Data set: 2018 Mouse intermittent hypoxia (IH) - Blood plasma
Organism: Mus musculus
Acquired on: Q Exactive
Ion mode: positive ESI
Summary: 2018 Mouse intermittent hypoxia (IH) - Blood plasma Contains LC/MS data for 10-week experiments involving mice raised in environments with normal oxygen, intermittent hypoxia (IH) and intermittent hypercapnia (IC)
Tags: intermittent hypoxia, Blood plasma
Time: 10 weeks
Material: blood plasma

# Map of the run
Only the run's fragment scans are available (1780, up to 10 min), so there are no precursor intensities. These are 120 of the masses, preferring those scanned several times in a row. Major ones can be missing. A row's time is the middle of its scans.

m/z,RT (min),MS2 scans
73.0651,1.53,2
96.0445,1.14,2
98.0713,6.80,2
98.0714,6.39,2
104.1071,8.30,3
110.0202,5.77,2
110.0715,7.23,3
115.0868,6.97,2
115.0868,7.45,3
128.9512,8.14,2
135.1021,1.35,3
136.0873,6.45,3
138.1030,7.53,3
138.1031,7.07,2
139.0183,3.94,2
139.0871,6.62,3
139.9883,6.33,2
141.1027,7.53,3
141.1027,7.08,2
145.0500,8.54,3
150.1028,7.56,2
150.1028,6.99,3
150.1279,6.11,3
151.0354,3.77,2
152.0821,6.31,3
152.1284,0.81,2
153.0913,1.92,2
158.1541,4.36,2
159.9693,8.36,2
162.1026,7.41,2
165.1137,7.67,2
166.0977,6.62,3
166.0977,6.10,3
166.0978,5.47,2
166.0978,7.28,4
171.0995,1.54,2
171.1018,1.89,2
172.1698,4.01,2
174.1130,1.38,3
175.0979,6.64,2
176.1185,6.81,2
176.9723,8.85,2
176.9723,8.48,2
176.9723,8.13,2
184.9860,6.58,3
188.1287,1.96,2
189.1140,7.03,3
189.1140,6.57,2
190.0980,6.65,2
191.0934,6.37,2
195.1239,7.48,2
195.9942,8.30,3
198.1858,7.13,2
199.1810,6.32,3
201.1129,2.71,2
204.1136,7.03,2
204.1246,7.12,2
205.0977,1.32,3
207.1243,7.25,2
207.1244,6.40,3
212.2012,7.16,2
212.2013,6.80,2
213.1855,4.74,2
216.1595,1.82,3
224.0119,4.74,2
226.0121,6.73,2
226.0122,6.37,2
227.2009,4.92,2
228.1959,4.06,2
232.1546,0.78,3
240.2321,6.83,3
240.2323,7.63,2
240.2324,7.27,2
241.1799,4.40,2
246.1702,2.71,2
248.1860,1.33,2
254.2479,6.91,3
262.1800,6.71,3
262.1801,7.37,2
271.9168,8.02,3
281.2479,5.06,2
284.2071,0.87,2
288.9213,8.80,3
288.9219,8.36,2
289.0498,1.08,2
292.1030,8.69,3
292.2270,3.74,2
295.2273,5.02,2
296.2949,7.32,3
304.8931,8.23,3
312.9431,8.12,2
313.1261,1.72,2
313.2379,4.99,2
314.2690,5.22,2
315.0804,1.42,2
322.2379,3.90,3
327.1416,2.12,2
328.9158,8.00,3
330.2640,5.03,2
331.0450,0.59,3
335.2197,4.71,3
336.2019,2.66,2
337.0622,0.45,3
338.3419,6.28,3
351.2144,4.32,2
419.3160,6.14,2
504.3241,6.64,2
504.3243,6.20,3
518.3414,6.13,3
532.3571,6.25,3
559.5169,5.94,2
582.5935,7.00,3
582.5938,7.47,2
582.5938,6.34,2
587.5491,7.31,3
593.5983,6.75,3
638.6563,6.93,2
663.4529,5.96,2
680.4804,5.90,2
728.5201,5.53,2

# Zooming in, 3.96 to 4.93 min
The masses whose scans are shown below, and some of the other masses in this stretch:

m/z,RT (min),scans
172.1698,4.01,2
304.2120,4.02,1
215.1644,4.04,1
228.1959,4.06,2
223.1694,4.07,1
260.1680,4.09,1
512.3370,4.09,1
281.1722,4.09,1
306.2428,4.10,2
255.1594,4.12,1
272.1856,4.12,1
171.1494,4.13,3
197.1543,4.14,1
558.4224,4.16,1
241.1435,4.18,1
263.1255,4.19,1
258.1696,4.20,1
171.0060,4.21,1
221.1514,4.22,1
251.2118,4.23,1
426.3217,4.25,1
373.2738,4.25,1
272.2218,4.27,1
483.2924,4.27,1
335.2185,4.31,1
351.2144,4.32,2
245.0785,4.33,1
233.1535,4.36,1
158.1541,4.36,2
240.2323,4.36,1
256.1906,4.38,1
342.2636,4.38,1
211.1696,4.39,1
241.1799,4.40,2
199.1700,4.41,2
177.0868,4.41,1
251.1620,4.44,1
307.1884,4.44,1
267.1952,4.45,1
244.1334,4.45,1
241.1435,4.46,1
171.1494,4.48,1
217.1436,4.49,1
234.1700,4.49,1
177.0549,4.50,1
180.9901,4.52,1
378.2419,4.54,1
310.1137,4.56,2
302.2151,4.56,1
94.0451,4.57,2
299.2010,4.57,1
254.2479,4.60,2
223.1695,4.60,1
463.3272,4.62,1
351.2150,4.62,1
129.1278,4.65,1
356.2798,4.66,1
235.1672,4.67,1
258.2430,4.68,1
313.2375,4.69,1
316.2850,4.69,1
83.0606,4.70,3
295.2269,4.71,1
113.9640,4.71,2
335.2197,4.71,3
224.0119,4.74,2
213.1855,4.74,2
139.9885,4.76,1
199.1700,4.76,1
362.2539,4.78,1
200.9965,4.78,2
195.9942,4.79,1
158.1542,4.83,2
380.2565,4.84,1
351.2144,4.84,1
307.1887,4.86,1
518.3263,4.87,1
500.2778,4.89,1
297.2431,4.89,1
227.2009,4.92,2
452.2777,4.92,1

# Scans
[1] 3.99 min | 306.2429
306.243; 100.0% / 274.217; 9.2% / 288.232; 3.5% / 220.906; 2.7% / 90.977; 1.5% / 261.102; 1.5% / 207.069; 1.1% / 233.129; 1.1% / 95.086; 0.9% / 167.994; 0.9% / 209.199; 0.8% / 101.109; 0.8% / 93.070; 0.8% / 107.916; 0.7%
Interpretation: Composition C19H32NO2+; not identified further.
Peaks: 93.070 = C7H9+; 95.086 = C7H11+; 274.217 = C18H28NO+ (CH4O lost); 288.232 = C19H30NO+ (H2O lost); 306.243 = C19H32NO2+ precursor

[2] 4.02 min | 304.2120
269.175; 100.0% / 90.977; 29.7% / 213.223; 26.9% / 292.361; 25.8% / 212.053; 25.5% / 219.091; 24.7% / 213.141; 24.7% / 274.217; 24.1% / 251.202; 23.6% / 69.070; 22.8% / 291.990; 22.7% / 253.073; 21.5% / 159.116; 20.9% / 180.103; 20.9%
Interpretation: Losses from the precursor: H2O + NH3 to 269.175. By mass alone: 69.070 C5H9+.

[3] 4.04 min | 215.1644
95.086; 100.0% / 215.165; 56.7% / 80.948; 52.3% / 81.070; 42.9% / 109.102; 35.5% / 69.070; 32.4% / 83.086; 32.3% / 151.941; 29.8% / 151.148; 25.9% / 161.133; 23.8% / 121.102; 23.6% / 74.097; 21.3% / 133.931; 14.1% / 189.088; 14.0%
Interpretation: Ion C12H23O3+, likely [M+H]+ of C12H22O3; structure open.
Ranked candidates for C12H22O3 [M+H]+: 0.10 11-Oxododecanoic acid, CC(=O)CCCCCCCCCC(=O)O; 0.90 something else
Peaks: 69.070 = C5H9+; 81.070 = C6H9+; 83.086 = C6H11+; 95.086 = C7H11+; 109.102 = C8H13+; 121.102 = C9H13+; 151.148 = C11H19+ (CH2O2 + H2O lost); 161.133 = C12H17+ (3 H2O lost); 215.165 = C12H23O3+ precursor

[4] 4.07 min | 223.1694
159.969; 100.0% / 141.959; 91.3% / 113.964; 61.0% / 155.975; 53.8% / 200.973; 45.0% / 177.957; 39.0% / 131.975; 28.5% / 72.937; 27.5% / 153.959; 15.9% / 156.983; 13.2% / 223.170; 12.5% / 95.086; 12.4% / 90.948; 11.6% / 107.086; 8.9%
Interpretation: Ion formula probably C14H23O2+. Some main peaks are unassigned, so the spectrum may be mixed.

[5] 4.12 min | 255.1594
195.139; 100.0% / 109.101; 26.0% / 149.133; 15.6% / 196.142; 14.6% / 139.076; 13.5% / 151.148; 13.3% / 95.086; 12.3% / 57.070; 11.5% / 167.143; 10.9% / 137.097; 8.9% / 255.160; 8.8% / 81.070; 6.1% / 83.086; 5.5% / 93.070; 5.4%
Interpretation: Composition C14H23O4+; not identified further.
Peaks: 57.070 = C4H9+; 81.070 = C6H9+; 83.086 = C6H11+; 93.070 = C7H9+; 95.086 = C7H11+; 109.101 = C8H13+; 137.097 = C9H13O+; 139.076 = C8H11O2+; 149.133 = C11H17+; 151.148 = C11H19+; 167.143 = C11H19O+ (C3H4O3 lost); 195.139 = C12H19O2+ (C2H4O2 lost); 255.160 = C14H23O4+ precursor

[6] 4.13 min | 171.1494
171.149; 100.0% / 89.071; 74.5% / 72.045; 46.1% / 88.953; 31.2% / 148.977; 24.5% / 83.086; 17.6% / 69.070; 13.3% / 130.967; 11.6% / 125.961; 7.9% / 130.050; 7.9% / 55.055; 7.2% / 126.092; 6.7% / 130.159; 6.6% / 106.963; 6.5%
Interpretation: Composition C9H19N2O+; not identified further.
Ranked candidates for C9H18N2O [M+H]+: 0.38 3-Cyclohexyl-1,1-dimethylurea, CN(C)C(=O)NC1CCCCC1; 0.62 something else
Peaks: 55.055 = C4H7+; 69.070 = C5H9+; 72.045 = C3H6NO+ (C6H13N lost); 83.086 = C6H11+ (C3H8N2O lost); 89.071 = C3H9N2O+ (C6H10 lost); 126.092 = C7H12NO+ (C2H7N lost); 171.149 = C9H19N2O+ precursor

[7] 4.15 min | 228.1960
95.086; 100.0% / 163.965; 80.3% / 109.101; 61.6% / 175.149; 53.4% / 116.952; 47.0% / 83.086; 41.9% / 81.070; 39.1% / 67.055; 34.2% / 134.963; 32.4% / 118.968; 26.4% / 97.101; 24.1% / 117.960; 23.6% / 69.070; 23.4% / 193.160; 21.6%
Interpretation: Composition C13H26NO2+; not identified further.
Peaks: 67.055 = C5H7+; 69.070 = C5H9+; 81.070 = C6H9+; 83.086 = C6H11+; 95.086 = C7H11+; 97.101 = C7H13+; 109.101 = C8H13+; 175.149 = C13H19+ (2 H2O + NH3 lost); 193.160 = C13H21O+ (H2O + NH3 lost)

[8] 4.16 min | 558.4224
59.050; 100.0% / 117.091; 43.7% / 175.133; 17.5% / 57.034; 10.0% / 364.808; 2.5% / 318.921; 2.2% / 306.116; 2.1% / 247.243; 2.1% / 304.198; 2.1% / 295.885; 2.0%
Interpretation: PPG (9), CC(O)COC(C)COC(C)COC(C)COC(C)COC(C)COC(C)COC(C)COC(C)CO; C27H56O10, [M+NH4]+. No standard was run. Class: Organooxygen compounds.
Ranked candidates for C27H56O10 [M+NH4]+: 0.97 PPG (9), CC(O)COC(C)COC(C)COC(C)COC(C)COC(C)COC(C)COC(C)COC(C)CO; 0.03 something else
Peaks: 57.034 = C3H5O+; 59.050 = C3H7O+; 117.091 = C6H13O2+; 175.133 = C9H19O3+

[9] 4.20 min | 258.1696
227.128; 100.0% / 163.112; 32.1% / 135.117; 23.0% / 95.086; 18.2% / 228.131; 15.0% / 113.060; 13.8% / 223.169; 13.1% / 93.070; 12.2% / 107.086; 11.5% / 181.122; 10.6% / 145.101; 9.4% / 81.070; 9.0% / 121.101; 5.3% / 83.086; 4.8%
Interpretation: Ion C13H24NO4+, likely [M+NH4]+ of C13H20O4; structure open.
Peaks: 81.070 = C6H9+; 83.086 = C6H11+; 93.070 = C7H9+; 95.086 = C7H11+; 107.086 = C8H11+; 113.060 = C6H9O2+; 121.101 = C9H13+; 135.117 = C10H15+; 145.101 = C11H13+; 163.112 = C11H15O+; 181.122 = C11H17O2+ (C2H7NO2 lost); 227.128 = C12H19O4+ (CH5N lost)

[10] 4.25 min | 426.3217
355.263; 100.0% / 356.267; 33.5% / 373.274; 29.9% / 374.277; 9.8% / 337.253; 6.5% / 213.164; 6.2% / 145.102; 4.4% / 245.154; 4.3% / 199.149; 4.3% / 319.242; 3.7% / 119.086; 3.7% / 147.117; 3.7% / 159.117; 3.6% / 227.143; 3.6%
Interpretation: Putatively cholic acid (C24H40O5, [M+NH4]+): CC(CCC(=O)O)C1CCC2C3C(O)CC4CC(O)CCC4(C)C3CC(O)C12C. Compound class: Lipids and lipid-like molecules / Steroids and steroid derivatives.
Peaks: 119.086 = C9H11+; 145.102 = C11H13+; 147.117 = C11H15+; 159.117 = C12H15+; 199.149 = C15H19+; 213.164 = C16H21+; 227.143 = C16H19O+; 337.253 = C24H33O+; 355.263 = C24H35O2+; 373.274 = C24H37O3+ (2 H2O + NH3 lost)

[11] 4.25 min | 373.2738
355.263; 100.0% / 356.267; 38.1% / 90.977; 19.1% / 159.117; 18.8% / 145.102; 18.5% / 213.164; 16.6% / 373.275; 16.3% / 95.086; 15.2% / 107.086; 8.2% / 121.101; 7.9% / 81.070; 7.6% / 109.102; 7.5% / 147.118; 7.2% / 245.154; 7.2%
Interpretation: Appears at about the same time as scan 10, and the two masses fit one molecule, C24H40O5, as [M+NH4]+ there and [M+H-2H2O]+ here. That would make the ion C24H37O3+.
Peaks: 81.070 = C6H9+; 95.086 = C7H11+; 107.086 = C8H11+; 109.102 = C8H13+; 121.101 = C9H13+; 145.102 = C11H13+; 147.118 = C11H15+; 159.117 = C12H15+; 213.164 = C16H21+; 245.154 = C16H21O2+; 355.263 = C24H35O2+ (H2O lost); 373.275 = C24H37O3+ precursor

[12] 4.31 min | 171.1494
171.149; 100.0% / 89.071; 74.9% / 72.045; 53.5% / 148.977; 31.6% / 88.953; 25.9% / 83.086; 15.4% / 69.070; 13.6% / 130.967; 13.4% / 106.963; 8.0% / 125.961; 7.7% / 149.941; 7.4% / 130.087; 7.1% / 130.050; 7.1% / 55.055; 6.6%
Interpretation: Composition C9H19N2O+; not identified further.
Ranked candidates for C9H18N2O [M+H]+: 0.38 3-Cyclohexyl-1,1-dimethylurea, CN(C)C(=O)NC1CCCCC1; 0.62 something else
Peaks: 55.055 = C4H7+; 69.070 = C5H9+; 72.045 = C3H6NO+ (C6H13N lost); 83.086 = C6H11+ (C3H8N2O lost); 89.071 = C3H9N2O+ (C6H10 lost); 171.149 = C9H19N2O+ precursor

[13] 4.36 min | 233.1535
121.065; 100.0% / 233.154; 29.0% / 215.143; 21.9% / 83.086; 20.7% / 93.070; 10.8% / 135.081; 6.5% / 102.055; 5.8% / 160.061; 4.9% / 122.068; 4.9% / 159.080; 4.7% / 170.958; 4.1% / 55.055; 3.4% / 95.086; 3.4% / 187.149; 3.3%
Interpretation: Composition C15H21O2+; not identified further.
Peaks: 83.086 = C6H11+; 93.070 = C7H9+; 121.065 = C8H9O+; 135.081 = C9H11O+ (C6H10O lost); 159.080 = C11H11O+ (C4H10O lost); 215.143 = C15H19O+ (H2O lost); 233.154 = C15H21O2+ precursor

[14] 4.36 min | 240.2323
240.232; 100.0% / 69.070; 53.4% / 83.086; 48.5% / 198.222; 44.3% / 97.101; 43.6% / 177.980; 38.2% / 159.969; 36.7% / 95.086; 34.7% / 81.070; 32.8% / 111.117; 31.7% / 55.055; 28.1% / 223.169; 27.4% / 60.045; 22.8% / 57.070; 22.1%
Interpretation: Ion formula probably C15H30NO+. May be an in-source fragment.
Peaks: 55.055 = C4H7+; 57.070 = C4H9+; 60.045 = C2H6NO+; 69.070 = C5H9+; 81.070 = C6H9+; 83.086 = C6H11+; 95.086 = C7H11+; 97.101 = C7H13+; 111.117 = C8H15+; 198.222 = C13H28N+ (C2H2O lost); 240.232 = C15H30NO+ precursor

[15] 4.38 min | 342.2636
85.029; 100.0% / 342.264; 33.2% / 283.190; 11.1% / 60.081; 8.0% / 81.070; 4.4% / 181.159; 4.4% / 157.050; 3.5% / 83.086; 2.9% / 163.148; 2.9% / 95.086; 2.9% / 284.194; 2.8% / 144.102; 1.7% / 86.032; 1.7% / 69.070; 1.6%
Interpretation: Level 3: CAR 12:1 | C19H35NO4 | [M+H]+. Double-bond position and branching are not determined.
Peaks: 60.081 = C3H10N+; 81.070 = C6H9+; 85.029 = C4H5O2+; 181.159 = C12H21O+; 283.190 = C16H27O4+ (C3H9N lost); 342.264 = C19H36NO4+ precursor

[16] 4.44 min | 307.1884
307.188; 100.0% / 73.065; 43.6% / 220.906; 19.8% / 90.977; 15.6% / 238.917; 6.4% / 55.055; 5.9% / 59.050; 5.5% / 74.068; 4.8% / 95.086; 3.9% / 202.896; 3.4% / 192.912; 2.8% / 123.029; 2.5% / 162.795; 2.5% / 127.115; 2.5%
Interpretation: Composition C16H28NaO4+; not identified further. Another ion of the same compound would help confirm this.
Peaks: 55.055 = C4H7+; 59.050 = C3H7O+; 73.065 = C4H9O+; 95.086 = C7H11+; 307.188 = C16H28NaO4+ precursor

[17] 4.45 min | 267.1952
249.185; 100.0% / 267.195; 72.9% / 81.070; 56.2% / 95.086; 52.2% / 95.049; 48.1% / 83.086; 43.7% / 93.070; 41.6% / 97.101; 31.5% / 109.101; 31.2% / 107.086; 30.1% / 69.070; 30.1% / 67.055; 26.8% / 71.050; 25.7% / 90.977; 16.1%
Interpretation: Composition C16H27O3+; not identified further.
Peaks: 67.055 = C5H7+; 69.070 = C5H9+; 71.050 = C4H7O+; 81.070 = C6H9+; 83.086 = C6H11+; 93.070 = C7H9+; 95.049 = C6H7O+; 95.086 = C7H11+; 97.101 = C7H13+; 107.086 = C8H11+; 109.101 = C8H13+; 249.185 = C16H25O2+ (H2O lost); 267.195 = C16H27O3+ precursor

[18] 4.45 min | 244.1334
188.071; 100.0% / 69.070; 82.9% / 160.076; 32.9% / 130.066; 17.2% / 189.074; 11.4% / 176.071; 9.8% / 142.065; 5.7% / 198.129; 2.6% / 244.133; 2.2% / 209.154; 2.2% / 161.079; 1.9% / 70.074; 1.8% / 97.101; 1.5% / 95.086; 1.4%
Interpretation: Ion C15H18NO2+, likely [M+H]+ of C15H17NO2; structure open. Class: Indoles and derivatives.
Ranked candidates for C15H17NO2 [M+H]+: 0.10 Monaprenylindole A, CC(C)=CCc1ccc2c(CC(=O)O)c[nH]c2c1; 0.06 CC(C)=CCOC(=O)Cc1c[nH]c2ccccc12 (in silico); 0.84 something else
Peaks: 69.070 = C5H9+; 130.066 = C9H8N+; 142.065 = C10H8N+; 160.076 = C10H10NO+ (C5H8O lost); 176.071 = C10H10NO2+ (C5H8 lost); 188.071 = C11H10NO2+ (C4H8 lost); 244.133 = C15H18NO2+ precursor

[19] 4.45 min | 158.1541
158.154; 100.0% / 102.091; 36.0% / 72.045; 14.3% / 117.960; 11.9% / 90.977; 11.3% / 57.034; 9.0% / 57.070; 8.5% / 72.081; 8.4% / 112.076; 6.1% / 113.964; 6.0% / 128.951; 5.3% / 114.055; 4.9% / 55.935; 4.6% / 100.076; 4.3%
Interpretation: Composition C9H20NO+; not identified further.
Peaks: 57.034 = C3H5O+; 57.070 = C4H9+; 72.045 = C3H6NO+ (C6H14 lost); 72.081 = C4H10N+ (C5H10O lost); 100.076 = C5H10NO+ (C4H10 lost); 102.091 = C5H12NO+ (C4H8 lost); 158.154 = C9H20NO+ precursor

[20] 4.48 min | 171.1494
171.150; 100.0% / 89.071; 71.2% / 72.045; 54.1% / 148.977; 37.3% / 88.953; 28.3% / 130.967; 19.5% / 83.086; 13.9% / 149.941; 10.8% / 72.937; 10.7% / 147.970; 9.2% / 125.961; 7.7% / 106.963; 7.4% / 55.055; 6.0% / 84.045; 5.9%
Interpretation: Composition C9H19N2O+; not identified further.
Ranked candidates for C9H18N2O [M+H]+: 0.38 3-Cyclohexyl-1,1-dimethylurea, CN(C)C(=O)NC1CCCCC1; 0.62 something else
Peaks: 55.055 = C4H7+; 72.045 = C3H6NO+ (C6H13N lost); 83.086 = C6H11+ (C3H8N2O lost); 84.045 = C4H6NO+ (C5H13N lost); 89.071 = C3H9N2O+ (C6H10 lost); 171.150 = C9H19N2O+ precursor

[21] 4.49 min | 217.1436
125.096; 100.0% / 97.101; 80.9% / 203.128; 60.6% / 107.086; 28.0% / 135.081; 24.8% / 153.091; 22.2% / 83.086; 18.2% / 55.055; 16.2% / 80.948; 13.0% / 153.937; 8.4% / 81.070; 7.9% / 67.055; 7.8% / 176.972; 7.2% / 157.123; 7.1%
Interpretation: Tentatively Dimethyl azelate, COC(=O)CCCCCCCC(=O)OC (C11H20O4, [M+H]+). Class: Fatty Acyls.
Ranked candidates for C11H20O4 [M+H]+: 0.70 Dimethyl azelate, COC(=O)CCCCCCCC(=O)OC; 0.04 10-Methoxy-10-oxodecanoic acid, COC(=O)CCCCCCCCC(=O)O; 0.26 something else
Peaks: 55.055 = C4H7+; 67.055 = C5H7+; 81.070 = C6H9+; 83.086 = C6H11+; 97.101 = C7H13+; 107.086 = C8H11+; 125.096 = C8H13O+ (C3H8O3 lost); 135.081 = C9H11O+; 153.091 = C9H13O2+; 157.123 = C9H17O2+ (C2H4O2 lost); 203.128 = C10H19O4+ (CH2 lost)

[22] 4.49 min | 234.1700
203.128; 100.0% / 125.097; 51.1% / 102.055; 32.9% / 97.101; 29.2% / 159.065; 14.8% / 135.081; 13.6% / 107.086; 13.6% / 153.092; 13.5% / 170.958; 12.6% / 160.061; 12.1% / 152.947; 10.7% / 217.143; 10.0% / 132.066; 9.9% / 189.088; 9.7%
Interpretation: Elutes with scan 21, and the two masses fit one molecule, C11H20O4, as [M+H]+ there and [M+NH4]+ here. The ion is then C11H24NO4+.
Peaks: 97.101 = C7H13+; 107.086 = C8H11+; 125.097 = C8H13O+; 135.081 = C9H11O+; 153.092 = C9H13O2+; 203.128 = C10H19O4+ (CH5N lost); 217.143 = C11H21O4+ (NH3 lost)

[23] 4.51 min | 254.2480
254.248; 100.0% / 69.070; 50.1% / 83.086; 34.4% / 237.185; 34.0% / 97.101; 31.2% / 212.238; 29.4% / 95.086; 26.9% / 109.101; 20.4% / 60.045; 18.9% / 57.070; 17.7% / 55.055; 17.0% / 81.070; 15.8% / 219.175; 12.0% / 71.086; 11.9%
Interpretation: Composition C16H32NO+; not identified further.
Ranked candidates: 0.08 N-(3-hydroxytetradecan-2-yl)acetamide, CCCCCCCCCCCC(O)C(C)NC(C)=O as [M+H-H2O]+; 0.03 N-[(E)-tetradec-2-enyl]acetamide, CCCCCCCCCCCC=CCNC(C)=O as [M+H]+; 0.89 something else
Peaks: 55.055 = C4H7+; 57.070 = C4H9+; 60.045 = C2H6NO+; 69.070 = C5H9+; 71.086 = C5H11+; 81.070 = C6H9+; 83.086 = C6H11+; 95.086 = C7H11+; 97.101 = C7H13+; 109.101 = C8H13+; 212.238 = C14H30N+ (C2H2O lost); 254.248 = C16H32NO+ precursor

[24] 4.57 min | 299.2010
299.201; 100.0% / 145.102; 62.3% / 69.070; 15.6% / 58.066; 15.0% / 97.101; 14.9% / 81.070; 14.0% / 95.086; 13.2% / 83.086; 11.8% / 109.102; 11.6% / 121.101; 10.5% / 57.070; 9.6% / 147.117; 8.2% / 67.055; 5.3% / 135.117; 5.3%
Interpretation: Ion formula probably C20H27O2+.
Peaks: 57.070 = C4H9+; 67.055 = C5H7+; 69.070 = C5H9+; 81.070 = C6H9+; 83.086 = C6H11+; 95.086 = C7H11+; 97.101 = C7H13+; 109.102 = C8H13+; 121.101 = C9H13+; 135.117 = C10H15+; 145.102 = C11H13+; 147.117 = C11H15+; 299.201 = C20H27O2+ precursor

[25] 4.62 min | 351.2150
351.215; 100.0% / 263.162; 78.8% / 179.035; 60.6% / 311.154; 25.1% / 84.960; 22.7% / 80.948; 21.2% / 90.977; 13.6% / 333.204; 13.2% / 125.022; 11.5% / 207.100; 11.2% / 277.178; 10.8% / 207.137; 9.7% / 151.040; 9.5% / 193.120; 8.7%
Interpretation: Ion C18H32NaO5+, likely [M+Na]+ of C18H32O5; structure open.
Peaks: 125.022 = C4H6NaO3+; 151.040 = C8H7O3+; 193.120 = C10H18NaO2+; 207.100 = C10H16NaO3+; 207.137 = C11H20NaO2+; 263.162 = C14H24NaO3+ (C4H8O2 lost); 277.178 = C15H26NaO3+ (C3H6O2 lost); 333.204 = C18H30NaO4+ (H2O lost); 351.215 = C18H32NaO5+ precursor

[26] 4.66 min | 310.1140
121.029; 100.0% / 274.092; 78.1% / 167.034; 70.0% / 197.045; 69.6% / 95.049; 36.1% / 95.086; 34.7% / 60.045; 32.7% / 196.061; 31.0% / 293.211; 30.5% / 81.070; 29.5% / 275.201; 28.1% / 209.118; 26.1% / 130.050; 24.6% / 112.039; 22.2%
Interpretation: Tentatively N-acetylneuraminate, CC(=O)NC1C(O)CC(O)(C(=O)O)OC1C(O)C(O)CO or a related isomer (C11H19NO9, [M+H]+). Class: Organooxygen compounds.
Ranked candidates for C11H19NO9 [M+H]+: 0.38 N-acetylneuraminate, CC(=O)NC1C(O)CC(O)(C(=O)O)OC1C(O)C(O)CO; 0.21 Aceneuramic acid, CC(=O)NC(C(O)CC(=O)C(=O)O)C(O)C(O)C(O)CO; 0.06 CC(=O)NC1C(O)CC(O)(C(=O)O)OC(CO)C(O)C1O; 0.05 CC(=O)NC(C(O)C(O)CO)C1OC(O)(C(=O)O)CC1O; 0.05 CC(=O)NC1C(O)CC(O)(C(=O)O)OC(C(O)CO)C1O; 0.25 something else
Peaks: 60.045 = C2H6NO+; 81.070 = C6H9+; 95.049 = C6H7O+; 95.086 = C7H11+; 112.039 = C5H6NO2+; 121.029 = C7H5O2+; 130.050 = C5H8NO3+; 167.034 = C8H7O4+; 196.061 = C9H10NO4+; 197.045 = C9H9O5+; 274.092 = C11H16NO7+ (2 H2O lost)

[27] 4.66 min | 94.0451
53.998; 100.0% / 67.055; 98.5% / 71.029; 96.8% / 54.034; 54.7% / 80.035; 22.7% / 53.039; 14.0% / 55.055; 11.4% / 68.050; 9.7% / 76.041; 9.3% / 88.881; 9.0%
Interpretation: No confident match or formula.

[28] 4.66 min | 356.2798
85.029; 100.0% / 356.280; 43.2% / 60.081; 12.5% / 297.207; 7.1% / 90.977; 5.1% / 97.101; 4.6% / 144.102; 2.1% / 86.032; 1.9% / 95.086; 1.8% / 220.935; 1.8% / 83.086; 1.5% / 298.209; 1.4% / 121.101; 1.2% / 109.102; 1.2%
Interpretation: Fragments are those of a acylcarnitine. Mass fits CAR 13:1, C20H37NO4, as [M+H]+. The chain is known only by its carbons and double bonds.
Peaks: 60.081 = C3H10N+; 85.029 = C4H5O2+; 97.101 = C7H13+; 297.207 = C17H29O4+ (C3H9N lost); 356.280 = C20H38NO4+ precursor

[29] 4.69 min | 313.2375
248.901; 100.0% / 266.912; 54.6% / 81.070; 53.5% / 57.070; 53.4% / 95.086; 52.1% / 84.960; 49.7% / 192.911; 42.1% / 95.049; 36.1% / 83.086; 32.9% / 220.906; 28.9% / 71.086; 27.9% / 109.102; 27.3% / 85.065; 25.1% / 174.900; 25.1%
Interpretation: Composition C18H33O4+; not identified further.
Peaks: 57.070 = C4H9+; 71.086 = C5H11+; 81.070 = C6H9+; 83.086 = C6H11+; 85.065 = C5H9O+; 95.049 = C6H7O+; 95.086 = C7H11+; 109.102 = C8H13+

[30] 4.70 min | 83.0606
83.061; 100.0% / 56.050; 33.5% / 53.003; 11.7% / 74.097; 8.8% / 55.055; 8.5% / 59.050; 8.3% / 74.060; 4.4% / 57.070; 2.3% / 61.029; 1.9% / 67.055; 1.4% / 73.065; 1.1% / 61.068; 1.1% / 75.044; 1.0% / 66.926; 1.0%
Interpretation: Ion C4H7N2+, likely [M+H]+ of C4H6N2; structure open.

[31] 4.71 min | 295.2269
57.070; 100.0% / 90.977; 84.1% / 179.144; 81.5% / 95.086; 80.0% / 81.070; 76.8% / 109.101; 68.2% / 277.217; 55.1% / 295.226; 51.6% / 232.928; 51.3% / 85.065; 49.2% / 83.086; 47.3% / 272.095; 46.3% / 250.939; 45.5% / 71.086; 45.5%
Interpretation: Ion C18H31O3+, likely [M+H]+ of C18H30O3; structure open.
Peaks: 57.070 = C4H9+; 71.086 = C5H11+; 81.070 = C6H9+; 83.086 = C6H11+; 85.065 = C5H9O+; 95.086 = C7H11+; 109.101 = C8H13+; 179.144 = C12H19O+; 277.217 = C18H29O2+ (H2O lost); 295.226 = C18H31O3+ precursor

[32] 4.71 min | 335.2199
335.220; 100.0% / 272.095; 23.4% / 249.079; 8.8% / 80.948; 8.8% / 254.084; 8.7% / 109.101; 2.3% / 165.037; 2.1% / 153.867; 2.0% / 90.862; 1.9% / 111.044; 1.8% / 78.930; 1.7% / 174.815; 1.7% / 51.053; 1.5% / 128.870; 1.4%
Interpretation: Ion formula probably C18H32NaO4+. A better scan would help confirm this.

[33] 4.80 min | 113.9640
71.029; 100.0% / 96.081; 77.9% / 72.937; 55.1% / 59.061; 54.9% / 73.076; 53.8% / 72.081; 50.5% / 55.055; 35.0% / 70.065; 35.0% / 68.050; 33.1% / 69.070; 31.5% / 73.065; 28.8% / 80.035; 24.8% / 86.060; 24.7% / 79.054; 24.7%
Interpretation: No annotation.

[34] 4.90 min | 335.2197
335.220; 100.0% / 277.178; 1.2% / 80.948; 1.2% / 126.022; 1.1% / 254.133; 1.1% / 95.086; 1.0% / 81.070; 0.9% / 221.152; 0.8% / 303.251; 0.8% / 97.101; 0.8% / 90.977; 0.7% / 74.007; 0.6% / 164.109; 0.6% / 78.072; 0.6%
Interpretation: Ion C18H32NaO4+, likely [M+Na]+ of C18H32O4; structure open.

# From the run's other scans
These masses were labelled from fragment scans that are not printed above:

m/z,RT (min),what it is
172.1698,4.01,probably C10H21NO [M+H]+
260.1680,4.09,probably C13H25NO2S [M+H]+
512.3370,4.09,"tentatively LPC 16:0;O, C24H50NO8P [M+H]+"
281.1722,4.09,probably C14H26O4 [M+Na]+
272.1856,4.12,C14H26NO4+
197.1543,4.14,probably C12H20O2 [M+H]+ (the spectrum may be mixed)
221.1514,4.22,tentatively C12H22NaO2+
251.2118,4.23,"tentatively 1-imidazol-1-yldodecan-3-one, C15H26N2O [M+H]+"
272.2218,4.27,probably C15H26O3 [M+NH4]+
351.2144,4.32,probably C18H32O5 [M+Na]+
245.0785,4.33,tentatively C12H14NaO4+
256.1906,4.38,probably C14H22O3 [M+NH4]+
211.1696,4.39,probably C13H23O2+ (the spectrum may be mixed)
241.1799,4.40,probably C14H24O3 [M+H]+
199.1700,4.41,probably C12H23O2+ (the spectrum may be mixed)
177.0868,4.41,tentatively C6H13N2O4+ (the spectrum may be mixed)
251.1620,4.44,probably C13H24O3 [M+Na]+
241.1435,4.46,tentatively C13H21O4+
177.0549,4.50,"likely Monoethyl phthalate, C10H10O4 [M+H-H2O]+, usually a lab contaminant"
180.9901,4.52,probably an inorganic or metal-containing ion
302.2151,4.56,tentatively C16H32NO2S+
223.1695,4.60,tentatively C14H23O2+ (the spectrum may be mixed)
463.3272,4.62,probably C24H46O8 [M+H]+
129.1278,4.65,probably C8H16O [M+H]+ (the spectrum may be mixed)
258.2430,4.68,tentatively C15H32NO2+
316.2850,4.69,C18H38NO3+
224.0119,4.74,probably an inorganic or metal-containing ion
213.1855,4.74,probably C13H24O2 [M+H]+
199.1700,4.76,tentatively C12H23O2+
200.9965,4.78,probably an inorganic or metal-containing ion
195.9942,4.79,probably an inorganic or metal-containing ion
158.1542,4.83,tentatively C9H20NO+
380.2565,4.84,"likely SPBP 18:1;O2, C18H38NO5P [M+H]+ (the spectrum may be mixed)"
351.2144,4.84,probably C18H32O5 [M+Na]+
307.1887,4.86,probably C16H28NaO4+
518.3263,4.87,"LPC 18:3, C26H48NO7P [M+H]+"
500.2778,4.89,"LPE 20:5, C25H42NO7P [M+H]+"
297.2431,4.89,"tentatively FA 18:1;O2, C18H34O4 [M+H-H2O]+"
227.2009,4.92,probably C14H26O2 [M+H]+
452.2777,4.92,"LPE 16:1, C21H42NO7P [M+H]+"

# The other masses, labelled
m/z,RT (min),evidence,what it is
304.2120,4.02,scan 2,no label
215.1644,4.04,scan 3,probably C12H22O3 [M+H]+
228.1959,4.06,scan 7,C13H26NO2+
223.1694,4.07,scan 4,tentatively C14H23O2+ (the spectrum may be mixed)
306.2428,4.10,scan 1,C19H32NO2+
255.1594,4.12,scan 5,C14H23O4+
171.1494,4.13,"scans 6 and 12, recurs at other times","C9H19N2O+ (perhaps background, or a peak's tail)"
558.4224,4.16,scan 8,"PPG (9), C27H56O10 [M+NH4]+, usually a lab contaminant"
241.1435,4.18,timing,probably [M+H]+ of the molecule that gives 258.1696 (C13H20O4)
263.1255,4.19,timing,probably [M+Na]+ of the molecule that gives 258.1696 (C13H20O4)
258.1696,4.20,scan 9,probably C13H20O4 [M+NH4]+
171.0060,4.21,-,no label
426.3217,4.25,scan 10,"putatively cholic acid, C24H40O5 [M+NH4]+"
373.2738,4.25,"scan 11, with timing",probably [M+H-2H2O]+ of the molecule that gives 426.3217 (putatively cholic acid)
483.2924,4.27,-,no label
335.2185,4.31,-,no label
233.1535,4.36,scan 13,C15H21O2+
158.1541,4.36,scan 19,C9H20NO+
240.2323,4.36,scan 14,tentatively C15H30NO+
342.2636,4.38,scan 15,"CAR 12:1, C19H35NO4 [M+H]+"
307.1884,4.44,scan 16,probably C16H28NaO4+
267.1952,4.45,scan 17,C16H27O3+
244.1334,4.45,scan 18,probably C15H17NO2 [M+H]+
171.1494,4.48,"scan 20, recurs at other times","C9H19N2O+ (perhaps background, or a peak's tail)"
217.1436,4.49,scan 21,"tentatively Dimethyl azelate, C11H20O4 [M+H]+"
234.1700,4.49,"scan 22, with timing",probably [M+NH4]+ of the molecule that gives 217.1436 (tentatively Dimethyl azelate)
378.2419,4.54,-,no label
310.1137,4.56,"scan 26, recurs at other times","tentatively N-acetylneuraminate or an isomer, C11H19NO9 [M+H]+ (perhaps background, or a peak's tail)"
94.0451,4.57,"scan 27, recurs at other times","no label (perhaps background, or a peak's tail)"
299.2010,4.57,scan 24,tentatively C20H27O2+
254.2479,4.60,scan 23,C16H32NO+
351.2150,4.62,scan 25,probably C18H32O5 [M+Na]+
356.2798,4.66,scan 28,"CAR 13:1, C20H37NO4 [M+H]+"
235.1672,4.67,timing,probably [M+Na]+ of the molecule that gives 213.1855 (C13H24O2)
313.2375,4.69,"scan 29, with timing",probably [M+H]+ of the molecule that gives 335.2197 (C18H32O4)
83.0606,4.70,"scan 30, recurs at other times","probably C4H6N2 [M+H]+ (perhaps background, or a peak's tail)"
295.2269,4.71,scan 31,probably C18H30O3 [M+H]+
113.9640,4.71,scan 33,no label
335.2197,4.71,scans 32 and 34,probably C18H32O4 [M+Na]+
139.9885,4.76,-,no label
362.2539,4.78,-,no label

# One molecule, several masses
- At 4.20 min, 3 masses probably come from one molecule, C13H20O4: 258.1696 [M+NH4]+, 241.1435 [M+H]+ and 263.1255 [M+Na]+.
- At 4.25 min, 2 masses probably come from one molecule, putatively cholic acid (C24H40O5): 426.3217 [M+NH4]+ and 373.2738 [M+H-2H2O]+.
- At 4.49 min, 2 masses probably come from one molecule, tentatively Dimethyl azelate (C11H20O4): 217.1436 [M+H]+ and 234.1700 [M+NH4]+.
- At 4.71 min, 2 masses probably come from one molecule, C18H32O4: 335.2197 [M+Na]+ and 313.2375 [M+H]+.
- At 4.74 min, 2 masses probably come from one molecule, C13H24O2: 213.1855 [M+H]+ and 235.1672 [M+Na]+.